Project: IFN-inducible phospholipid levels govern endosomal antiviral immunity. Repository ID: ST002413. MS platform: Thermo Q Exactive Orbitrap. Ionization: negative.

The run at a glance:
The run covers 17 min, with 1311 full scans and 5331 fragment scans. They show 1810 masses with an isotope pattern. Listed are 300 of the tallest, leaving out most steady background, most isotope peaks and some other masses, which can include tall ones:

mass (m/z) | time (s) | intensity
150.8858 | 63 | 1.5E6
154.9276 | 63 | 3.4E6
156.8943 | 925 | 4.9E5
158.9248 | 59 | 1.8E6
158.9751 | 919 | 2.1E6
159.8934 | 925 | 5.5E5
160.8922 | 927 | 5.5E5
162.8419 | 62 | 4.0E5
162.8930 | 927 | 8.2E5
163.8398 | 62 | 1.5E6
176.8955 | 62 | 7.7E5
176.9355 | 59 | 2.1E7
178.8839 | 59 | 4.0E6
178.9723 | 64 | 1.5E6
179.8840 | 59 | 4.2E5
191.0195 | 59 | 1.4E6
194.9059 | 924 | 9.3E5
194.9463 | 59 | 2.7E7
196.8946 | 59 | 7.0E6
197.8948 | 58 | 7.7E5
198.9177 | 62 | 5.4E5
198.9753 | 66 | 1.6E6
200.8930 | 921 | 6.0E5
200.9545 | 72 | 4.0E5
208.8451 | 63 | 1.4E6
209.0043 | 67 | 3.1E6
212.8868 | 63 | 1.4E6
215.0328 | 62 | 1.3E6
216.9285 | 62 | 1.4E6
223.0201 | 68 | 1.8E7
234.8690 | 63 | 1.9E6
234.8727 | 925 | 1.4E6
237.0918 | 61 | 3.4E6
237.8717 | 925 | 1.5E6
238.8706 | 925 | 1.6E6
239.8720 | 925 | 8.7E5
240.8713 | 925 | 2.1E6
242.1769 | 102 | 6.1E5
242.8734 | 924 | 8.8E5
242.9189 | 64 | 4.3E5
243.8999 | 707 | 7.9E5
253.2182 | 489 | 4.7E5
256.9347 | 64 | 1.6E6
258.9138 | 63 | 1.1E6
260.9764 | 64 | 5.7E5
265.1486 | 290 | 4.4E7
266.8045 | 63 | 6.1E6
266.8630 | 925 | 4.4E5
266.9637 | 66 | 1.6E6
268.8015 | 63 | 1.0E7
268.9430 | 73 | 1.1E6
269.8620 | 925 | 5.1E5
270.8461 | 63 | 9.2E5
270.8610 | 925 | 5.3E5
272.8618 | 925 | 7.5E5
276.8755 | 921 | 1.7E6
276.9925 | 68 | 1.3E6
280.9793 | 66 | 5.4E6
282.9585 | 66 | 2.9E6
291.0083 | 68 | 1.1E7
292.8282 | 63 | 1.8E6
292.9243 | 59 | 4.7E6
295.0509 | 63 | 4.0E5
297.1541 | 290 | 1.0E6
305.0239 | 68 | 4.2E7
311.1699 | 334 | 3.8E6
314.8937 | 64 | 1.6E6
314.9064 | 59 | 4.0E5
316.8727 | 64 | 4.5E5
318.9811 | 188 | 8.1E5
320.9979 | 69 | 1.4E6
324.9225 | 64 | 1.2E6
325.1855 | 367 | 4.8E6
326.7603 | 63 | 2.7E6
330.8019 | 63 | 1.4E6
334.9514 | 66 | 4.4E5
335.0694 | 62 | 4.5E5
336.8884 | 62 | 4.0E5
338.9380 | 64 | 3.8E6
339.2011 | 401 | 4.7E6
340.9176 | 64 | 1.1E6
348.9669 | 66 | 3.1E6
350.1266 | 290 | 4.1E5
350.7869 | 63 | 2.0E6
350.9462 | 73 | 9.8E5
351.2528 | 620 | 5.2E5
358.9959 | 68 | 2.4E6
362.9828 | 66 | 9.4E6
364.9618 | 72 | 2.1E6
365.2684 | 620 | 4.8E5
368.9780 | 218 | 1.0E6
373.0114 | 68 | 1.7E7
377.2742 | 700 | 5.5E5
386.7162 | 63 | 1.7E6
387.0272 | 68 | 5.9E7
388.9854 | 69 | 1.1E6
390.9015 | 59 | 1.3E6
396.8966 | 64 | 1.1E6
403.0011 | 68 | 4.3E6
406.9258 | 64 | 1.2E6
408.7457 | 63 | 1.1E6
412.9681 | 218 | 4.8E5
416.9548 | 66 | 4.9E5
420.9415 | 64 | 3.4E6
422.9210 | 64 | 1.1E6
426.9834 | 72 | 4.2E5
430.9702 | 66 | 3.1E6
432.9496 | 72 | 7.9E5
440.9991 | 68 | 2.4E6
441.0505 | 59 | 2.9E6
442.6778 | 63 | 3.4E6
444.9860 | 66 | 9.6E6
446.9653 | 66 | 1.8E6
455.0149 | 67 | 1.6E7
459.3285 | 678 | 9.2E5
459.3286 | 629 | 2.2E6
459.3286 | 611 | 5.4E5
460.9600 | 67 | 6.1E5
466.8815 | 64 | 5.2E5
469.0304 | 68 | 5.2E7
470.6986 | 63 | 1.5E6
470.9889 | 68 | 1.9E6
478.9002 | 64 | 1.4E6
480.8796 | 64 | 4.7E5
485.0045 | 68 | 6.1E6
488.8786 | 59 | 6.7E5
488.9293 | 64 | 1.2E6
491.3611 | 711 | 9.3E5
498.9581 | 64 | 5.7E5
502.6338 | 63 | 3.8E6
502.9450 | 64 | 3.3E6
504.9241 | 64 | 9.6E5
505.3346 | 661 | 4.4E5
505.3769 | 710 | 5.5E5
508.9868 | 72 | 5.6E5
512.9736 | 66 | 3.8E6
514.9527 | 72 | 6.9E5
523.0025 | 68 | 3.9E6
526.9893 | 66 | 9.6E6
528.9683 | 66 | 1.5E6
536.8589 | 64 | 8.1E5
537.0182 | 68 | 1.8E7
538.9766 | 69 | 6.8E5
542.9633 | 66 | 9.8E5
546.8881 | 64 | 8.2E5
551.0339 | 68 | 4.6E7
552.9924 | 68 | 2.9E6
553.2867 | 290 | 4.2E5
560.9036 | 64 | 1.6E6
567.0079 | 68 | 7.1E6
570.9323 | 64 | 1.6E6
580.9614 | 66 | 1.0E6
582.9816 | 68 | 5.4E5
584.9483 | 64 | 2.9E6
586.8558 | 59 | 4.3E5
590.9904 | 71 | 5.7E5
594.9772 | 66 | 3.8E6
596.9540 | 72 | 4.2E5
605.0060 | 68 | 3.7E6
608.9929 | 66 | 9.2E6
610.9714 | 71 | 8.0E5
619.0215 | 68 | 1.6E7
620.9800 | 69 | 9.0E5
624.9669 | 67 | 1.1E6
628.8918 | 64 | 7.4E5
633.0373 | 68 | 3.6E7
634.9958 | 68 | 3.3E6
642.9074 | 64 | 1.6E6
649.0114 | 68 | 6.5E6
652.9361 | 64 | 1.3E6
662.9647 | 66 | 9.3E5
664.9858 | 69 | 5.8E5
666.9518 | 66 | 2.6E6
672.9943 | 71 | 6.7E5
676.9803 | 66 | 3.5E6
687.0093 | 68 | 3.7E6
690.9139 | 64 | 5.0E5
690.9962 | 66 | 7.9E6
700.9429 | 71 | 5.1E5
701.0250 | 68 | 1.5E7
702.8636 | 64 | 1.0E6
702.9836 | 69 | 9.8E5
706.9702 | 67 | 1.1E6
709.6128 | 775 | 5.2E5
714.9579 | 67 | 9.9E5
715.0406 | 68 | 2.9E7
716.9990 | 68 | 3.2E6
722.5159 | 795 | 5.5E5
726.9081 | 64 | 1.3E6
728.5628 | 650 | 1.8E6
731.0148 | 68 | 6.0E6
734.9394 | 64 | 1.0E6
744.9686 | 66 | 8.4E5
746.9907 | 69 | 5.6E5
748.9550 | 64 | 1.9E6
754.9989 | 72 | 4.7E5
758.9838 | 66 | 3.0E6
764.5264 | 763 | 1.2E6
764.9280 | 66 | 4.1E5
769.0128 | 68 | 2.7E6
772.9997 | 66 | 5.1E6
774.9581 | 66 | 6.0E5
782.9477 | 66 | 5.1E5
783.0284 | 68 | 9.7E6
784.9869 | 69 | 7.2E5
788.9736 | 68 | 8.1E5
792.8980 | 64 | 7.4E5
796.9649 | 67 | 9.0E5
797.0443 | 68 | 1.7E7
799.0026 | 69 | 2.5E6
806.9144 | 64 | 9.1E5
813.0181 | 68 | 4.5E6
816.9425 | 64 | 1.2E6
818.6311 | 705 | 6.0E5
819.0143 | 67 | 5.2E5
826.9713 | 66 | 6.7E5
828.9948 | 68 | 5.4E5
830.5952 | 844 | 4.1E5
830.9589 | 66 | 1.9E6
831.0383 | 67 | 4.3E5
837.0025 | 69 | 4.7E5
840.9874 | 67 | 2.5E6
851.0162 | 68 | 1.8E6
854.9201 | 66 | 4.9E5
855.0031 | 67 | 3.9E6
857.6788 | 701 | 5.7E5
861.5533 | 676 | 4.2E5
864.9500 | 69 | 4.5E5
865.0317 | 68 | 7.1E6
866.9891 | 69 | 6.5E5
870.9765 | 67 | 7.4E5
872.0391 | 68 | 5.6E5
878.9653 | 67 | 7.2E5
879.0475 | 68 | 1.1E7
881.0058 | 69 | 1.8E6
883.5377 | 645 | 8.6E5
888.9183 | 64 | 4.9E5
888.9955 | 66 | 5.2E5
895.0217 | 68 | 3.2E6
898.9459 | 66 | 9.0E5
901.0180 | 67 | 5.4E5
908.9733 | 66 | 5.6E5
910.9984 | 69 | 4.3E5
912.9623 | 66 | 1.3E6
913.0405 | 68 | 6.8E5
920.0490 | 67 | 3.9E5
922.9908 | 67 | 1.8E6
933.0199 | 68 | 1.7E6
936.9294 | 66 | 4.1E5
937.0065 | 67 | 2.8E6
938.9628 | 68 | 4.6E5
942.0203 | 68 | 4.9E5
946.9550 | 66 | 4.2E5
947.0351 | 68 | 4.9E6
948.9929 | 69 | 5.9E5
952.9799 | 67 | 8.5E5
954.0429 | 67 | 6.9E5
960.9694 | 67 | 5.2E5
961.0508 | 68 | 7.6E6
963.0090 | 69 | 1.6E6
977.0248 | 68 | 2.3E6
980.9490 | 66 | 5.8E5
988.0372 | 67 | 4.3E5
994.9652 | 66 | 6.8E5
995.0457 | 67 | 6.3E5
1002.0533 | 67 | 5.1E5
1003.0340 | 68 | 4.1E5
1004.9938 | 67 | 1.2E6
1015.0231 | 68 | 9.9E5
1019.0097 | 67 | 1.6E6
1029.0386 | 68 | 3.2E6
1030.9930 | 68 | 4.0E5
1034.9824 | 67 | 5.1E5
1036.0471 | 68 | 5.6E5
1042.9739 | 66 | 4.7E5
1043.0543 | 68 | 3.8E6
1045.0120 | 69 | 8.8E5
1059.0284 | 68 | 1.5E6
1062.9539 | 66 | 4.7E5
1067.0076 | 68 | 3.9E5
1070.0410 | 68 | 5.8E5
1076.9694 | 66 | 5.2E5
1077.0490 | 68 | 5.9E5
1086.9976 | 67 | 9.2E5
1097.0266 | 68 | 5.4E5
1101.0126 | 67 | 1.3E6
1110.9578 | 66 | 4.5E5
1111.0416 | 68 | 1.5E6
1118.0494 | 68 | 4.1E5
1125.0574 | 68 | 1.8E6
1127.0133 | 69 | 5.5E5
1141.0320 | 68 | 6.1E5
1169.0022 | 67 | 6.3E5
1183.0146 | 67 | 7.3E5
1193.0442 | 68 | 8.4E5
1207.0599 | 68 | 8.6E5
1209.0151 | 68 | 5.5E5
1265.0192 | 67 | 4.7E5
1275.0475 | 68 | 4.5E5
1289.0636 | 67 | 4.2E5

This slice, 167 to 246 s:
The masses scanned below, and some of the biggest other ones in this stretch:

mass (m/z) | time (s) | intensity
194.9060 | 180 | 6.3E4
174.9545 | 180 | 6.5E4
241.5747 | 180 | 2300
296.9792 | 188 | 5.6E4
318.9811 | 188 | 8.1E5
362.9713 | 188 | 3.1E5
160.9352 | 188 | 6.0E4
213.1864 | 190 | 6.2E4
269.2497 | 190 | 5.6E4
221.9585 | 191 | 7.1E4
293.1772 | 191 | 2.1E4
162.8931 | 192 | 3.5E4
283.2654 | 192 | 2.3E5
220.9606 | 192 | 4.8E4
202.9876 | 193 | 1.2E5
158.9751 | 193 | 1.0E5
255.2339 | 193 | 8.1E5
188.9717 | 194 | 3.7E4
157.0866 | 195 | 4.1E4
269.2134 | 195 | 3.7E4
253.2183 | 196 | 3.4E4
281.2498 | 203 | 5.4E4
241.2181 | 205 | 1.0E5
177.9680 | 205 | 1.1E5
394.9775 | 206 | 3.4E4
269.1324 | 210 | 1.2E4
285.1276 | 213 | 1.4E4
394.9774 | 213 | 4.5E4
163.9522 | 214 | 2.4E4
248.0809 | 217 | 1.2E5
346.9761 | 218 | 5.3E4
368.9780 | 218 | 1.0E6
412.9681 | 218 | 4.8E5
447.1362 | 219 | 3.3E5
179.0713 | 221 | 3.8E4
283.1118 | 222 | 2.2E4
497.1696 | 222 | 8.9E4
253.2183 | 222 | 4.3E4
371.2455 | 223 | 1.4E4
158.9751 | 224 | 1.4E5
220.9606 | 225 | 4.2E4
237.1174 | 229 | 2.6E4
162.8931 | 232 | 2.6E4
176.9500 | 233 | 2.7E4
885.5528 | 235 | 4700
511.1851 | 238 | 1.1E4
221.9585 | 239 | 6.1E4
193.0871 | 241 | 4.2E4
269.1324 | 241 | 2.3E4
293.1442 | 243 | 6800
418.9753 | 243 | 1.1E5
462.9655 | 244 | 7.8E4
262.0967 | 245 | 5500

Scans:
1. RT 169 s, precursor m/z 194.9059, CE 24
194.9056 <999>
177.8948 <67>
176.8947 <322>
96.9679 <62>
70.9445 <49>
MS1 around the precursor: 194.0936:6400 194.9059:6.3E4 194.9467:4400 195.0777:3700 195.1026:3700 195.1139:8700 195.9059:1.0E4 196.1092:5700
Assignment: Likely inorganic or metal-containing ion. Confidence 0.65.

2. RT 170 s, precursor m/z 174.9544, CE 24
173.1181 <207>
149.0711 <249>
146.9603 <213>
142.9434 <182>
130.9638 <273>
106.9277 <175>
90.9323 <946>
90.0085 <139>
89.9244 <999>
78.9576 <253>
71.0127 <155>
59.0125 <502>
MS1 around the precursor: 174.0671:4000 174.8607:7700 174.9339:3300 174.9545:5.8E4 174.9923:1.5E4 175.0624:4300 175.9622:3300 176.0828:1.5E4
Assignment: Likely inorganic or metal-containing ion. Confidence 0.80.

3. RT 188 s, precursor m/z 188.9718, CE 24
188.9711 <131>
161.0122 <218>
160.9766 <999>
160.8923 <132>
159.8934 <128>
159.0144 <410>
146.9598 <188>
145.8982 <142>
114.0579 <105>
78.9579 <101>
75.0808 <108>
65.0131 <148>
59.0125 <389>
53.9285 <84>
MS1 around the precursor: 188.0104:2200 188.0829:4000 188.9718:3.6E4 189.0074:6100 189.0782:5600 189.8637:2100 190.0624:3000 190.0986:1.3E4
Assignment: Precursor loses CO to 160.9766, C2H2O to 146.9598. No formula scored well. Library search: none.

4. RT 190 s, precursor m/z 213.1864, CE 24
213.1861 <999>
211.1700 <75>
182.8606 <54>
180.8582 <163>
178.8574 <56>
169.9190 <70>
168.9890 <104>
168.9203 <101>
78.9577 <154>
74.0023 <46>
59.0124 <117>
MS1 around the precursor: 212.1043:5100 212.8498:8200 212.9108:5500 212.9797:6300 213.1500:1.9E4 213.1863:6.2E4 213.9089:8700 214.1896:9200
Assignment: Best ion formula, uncertain: C13H25O2-. This scan alone may not settle the call.

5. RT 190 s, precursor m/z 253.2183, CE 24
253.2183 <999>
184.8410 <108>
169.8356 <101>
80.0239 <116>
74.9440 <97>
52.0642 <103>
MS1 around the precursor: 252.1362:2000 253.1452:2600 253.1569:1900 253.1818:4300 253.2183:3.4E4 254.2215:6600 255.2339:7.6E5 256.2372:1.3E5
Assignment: Best ion formula, uncertain: C16H29O2-. This scan alone may not settle the call.

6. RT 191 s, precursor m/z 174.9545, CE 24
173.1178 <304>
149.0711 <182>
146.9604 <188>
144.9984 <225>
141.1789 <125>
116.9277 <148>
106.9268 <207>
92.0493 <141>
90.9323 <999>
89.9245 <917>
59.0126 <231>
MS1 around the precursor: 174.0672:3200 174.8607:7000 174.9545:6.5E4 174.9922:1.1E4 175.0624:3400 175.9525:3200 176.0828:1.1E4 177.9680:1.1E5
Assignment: Likely inorganic or metal-containing ion. This scan alone may not settle the call. Confidence 0.78.

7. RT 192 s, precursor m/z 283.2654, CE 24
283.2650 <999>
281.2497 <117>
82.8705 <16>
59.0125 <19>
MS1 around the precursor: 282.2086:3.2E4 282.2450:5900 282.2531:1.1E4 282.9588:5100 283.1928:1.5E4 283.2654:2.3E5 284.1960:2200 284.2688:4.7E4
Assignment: Likely formula C18H36O2 ([M-H]-, ion C18H35O2-).

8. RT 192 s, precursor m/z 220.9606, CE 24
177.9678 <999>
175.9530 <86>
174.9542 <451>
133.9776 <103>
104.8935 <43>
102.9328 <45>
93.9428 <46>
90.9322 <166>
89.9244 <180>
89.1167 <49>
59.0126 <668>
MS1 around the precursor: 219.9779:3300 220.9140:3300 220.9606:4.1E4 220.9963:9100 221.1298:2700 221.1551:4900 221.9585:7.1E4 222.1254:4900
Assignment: Likely inorganic or metal-containing ion. Confidence 0.80.

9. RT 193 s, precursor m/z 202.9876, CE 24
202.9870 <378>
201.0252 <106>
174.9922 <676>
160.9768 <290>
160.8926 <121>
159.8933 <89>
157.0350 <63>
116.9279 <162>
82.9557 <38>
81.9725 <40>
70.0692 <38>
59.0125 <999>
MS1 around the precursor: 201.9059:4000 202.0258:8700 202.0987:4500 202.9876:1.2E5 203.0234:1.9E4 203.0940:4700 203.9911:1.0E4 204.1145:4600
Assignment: Precursor loses CO to 174.9922, C2H2O to 160.9768. No formula scored well. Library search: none.

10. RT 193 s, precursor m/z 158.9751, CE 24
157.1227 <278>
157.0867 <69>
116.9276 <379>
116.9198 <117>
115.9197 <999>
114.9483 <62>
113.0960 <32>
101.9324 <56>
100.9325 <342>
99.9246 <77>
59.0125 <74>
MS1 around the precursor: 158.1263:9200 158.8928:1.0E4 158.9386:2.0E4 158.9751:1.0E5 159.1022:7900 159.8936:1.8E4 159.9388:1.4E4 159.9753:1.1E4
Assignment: Likely inorganic or metal-containing ion. Confidence 0.80.

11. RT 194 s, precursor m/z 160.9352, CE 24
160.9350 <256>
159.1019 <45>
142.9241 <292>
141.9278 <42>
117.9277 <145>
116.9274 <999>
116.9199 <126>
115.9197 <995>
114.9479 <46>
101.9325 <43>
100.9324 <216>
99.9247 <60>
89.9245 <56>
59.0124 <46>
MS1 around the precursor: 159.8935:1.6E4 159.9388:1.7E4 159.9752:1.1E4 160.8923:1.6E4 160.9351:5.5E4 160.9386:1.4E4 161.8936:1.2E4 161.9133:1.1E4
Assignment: Likely inorganic or metal-containing ion. Confidence 0.80.

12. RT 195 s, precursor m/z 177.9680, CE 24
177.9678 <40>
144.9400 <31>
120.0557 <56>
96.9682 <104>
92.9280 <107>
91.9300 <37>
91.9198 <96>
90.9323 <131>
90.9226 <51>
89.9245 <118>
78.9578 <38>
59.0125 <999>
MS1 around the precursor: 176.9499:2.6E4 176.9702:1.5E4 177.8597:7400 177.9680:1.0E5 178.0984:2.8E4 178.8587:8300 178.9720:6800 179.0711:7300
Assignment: Likely inorganic or metal-containing ion. Confidence 0.80.

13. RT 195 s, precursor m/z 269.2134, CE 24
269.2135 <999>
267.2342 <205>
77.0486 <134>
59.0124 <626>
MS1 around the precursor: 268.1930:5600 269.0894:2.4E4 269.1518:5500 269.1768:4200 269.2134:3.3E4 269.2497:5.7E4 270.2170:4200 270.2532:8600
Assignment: Best ion formula, uncertain: C16H29O3-. The spectrum may be mixed.

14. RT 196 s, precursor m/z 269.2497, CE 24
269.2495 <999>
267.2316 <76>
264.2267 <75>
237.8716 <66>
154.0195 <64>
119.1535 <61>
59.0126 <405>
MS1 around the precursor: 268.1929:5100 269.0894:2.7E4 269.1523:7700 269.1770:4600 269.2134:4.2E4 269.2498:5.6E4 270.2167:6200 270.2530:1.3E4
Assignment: The ion is C17H33O2-. This scan alone may not settle the call. The spectrum may be mixed.

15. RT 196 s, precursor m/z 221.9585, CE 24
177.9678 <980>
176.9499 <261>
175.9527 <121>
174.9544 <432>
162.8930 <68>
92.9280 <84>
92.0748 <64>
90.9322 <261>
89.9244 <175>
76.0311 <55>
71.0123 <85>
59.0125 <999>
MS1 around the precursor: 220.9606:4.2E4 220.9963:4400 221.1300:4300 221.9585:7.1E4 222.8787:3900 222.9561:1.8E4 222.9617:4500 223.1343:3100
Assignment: Likely inorganic or metal-containing ion. Confidence 0.80.

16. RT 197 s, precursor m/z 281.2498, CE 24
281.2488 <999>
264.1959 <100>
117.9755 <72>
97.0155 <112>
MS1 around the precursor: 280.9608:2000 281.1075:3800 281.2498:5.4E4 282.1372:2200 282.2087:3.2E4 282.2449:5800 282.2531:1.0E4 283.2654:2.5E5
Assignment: The ion is C18H33O2-.

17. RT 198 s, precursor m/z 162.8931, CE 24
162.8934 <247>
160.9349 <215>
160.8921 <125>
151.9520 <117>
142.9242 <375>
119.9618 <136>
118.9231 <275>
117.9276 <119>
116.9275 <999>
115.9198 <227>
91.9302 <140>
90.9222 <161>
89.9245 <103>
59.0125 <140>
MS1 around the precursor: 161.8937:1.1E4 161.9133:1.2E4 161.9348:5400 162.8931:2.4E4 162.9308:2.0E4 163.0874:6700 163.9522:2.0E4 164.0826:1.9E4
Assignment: Likely inorganic or metal-containing ion. Confidence 0.80. The spectrum may be mixed.

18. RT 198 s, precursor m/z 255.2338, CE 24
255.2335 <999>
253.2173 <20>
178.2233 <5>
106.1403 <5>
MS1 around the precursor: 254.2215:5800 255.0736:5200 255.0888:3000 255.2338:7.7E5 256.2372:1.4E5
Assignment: Likely formula C16H32O2 ([M-H]-, ion C16H31O2-).

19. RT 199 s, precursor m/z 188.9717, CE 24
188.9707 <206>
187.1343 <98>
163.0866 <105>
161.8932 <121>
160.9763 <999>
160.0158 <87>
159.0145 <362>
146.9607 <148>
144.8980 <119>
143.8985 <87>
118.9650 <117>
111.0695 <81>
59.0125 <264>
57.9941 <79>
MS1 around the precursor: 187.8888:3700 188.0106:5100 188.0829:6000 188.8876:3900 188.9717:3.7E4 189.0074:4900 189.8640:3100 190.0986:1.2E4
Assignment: Precursor loses CO to 160.9763, C2H2O to 146.9607. No formula scored well. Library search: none.

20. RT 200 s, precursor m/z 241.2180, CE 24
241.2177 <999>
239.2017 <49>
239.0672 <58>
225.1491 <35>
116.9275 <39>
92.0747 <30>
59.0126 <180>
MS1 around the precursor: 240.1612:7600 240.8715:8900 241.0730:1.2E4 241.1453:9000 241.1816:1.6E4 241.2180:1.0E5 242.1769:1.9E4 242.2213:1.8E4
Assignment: Best ion formula, uncertain: C15H29O2-.

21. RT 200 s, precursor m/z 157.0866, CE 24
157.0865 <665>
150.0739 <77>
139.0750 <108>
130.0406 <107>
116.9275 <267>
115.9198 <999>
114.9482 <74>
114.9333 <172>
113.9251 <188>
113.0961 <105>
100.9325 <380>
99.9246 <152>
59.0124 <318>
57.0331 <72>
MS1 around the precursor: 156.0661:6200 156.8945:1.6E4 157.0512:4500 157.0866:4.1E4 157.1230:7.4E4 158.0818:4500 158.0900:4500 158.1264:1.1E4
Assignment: No formula scored well. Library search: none. The spectrum may be mixed.

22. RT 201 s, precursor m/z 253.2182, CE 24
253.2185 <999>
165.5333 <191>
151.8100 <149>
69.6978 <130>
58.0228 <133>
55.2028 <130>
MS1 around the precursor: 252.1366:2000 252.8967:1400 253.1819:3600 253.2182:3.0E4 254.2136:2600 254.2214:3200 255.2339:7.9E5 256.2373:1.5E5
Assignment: Best ion formula, uncertain: C16H29O2-. This scan alone may not settle the call.

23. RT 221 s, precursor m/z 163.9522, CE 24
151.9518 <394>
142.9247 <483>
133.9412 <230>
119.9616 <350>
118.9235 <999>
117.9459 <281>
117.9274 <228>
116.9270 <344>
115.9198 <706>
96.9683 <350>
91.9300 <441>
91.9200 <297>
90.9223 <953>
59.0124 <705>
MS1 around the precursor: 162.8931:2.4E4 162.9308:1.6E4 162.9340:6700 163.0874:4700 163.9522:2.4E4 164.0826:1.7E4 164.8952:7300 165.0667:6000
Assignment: Likely inorganic or metal-containing ion. Confidence 0.80.

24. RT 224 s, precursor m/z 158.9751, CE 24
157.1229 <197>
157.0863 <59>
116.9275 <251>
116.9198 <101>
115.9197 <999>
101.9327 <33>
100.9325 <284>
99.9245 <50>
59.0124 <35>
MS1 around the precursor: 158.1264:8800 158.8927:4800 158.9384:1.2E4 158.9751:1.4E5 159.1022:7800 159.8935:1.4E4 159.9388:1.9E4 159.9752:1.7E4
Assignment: Likely inorganic or metal-containing ion. Confidence 0.80.

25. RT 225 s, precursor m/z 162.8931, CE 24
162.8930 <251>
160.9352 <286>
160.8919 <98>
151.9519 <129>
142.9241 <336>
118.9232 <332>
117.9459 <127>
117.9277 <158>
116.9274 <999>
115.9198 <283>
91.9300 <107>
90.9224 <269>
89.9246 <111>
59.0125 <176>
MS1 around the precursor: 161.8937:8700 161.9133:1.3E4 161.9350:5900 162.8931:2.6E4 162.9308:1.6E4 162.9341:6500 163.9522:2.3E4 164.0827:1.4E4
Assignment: Likely inorganic or metal-containing ion. Confidence 0.80. The spectrum may be mixed.

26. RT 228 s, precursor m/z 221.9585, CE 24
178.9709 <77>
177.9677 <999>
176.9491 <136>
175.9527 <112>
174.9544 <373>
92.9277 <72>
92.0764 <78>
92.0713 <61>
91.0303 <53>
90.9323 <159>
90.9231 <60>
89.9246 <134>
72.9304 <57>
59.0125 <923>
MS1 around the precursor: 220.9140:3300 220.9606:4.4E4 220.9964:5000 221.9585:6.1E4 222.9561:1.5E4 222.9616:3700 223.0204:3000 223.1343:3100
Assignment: Likely inorganic or metal-containing ion. Confidence 0.80.

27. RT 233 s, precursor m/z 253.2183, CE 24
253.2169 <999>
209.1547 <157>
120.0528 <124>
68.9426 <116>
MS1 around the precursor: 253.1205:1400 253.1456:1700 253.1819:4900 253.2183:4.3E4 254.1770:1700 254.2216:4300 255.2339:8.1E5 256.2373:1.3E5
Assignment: Tentatively the lipid FA 16:1 (C16H30O2, [M-H]-).

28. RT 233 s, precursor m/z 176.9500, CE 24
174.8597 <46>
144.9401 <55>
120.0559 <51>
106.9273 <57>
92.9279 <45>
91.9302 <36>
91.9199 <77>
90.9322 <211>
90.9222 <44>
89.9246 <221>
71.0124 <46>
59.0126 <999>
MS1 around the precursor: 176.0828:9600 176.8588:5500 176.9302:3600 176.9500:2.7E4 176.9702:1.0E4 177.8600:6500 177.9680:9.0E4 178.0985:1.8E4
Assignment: Likely inorganic or metal-containing ion. Confidence 0.80. The spectrum may be mixed.

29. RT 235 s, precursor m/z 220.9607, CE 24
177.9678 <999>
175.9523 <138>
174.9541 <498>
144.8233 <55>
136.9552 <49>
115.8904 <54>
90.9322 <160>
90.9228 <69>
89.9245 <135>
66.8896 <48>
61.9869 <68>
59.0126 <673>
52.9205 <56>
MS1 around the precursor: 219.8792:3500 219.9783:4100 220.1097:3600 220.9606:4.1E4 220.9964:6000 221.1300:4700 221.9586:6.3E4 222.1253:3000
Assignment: Likely inorganic or metal-containing ion. Confidence 0.80.

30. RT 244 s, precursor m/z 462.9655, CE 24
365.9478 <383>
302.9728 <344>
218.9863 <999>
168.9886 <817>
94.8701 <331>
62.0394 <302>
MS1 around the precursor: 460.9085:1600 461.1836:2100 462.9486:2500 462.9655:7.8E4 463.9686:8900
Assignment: Likely inorganic or metal-containing ion. Confidence 0.65.

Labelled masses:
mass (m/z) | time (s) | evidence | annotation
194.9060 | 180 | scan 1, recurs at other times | probably an inorganic or metal-containing ion (perhaps background, or a peak's tail)
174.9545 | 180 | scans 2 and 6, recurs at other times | probably an inorganic or metal-containing ion (perhaps background, or a peak's tail)
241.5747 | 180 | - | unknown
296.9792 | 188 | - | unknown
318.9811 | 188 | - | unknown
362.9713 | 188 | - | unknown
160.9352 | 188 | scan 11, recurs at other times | probably an inorganic or metal-containing ion (perhaps background, or a peak's tail)
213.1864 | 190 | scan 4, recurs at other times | tentatively C13H25O2- (perhaps background, or a peak's tail)
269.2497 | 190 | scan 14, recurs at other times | probably C17H33O2- (the spectrum may be mixed) (perhaps background, or a peak's tail)
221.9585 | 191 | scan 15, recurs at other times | probably an inorganic or metal-containing ion (perhaps background, or a peak's tail)
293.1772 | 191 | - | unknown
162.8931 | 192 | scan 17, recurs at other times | probably an inorganic or metal-containing ion (perhaps background, or a peak's tail)
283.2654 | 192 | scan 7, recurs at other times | probably C18H36O2 [M-H]- (perhaps background, or a peak's tail)
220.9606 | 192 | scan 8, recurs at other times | probably an inorganic or metal-containing ion (perhaps background, or a peak's tail)
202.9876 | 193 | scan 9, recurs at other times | unknown (perhaps background, or a peak's tail)
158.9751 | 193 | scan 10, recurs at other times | probably an inorganic or metal-containing ion (perhaps background, or a peak's tail)
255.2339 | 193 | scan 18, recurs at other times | probably C16H32O2 [M-H]- (perhaps background, or a peak's tail)
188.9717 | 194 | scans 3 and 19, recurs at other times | unknown (perhaps background, or a peak's tail)
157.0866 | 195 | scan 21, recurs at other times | unknown (perhaps background, or a peak's tail)
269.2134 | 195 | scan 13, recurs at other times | tentatively C16H29O3- (the spectrum may be mixed) (perhaps background, or a peak's tail)
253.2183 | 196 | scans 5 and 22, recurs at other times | tentatively C16H29O2- (perhaps background, or a peak's tail)
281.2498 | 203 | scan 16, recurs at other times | probably C18H33O2- (perhaps background, or a peak's tail)
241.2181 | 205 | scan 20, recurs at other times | tentatively C15H29O2- (perhaps background, or a peak's tail)
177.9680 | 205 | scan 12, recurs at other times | probably an inorganic or metal-containing ion (perhaps background, or a peak's tail)
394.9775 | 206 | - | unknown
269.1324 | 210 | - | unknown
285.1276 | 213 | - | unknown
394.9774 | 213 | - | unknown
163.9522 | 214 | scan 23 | probably an inorganic or metal-containing ion
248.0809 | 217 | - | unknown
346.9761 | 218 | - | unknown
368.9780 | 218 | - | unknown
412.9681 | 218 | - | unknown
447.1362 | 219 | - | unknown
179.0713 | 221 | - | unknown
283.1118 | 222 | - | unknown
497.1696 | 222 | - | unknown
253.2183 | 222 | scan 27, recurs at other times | tentatively FA 16:1, C16H30O2 [M-H]- (perhaps background, or a peak's tail)
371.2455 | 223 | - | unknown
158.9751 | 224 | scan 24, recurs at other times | probably an inorganic or metal-containing ion (perhaps background, or a peak's tail)
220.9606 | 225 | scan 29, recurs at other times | probably an inorganic or metal-containing ion (perhaps background, or a peak's tail)
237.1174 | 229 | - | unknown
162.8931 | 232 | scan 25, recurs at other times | probably an inorganic or metal-containing ion (perhaps background, or a peak's tail)
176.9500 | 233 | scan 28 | probably an inorganic or metal-containing ion
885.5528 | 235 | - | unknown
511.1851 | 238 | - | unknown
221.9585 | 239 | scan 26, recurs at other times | probably an inorganic or metal-containing ion (perhaps background, or a peak's tail)
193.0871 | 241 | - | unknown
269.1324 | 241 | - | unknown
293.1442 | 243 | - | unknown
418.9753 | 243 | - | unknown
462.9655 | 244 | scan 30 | probably an inorganic or metal-containing ion
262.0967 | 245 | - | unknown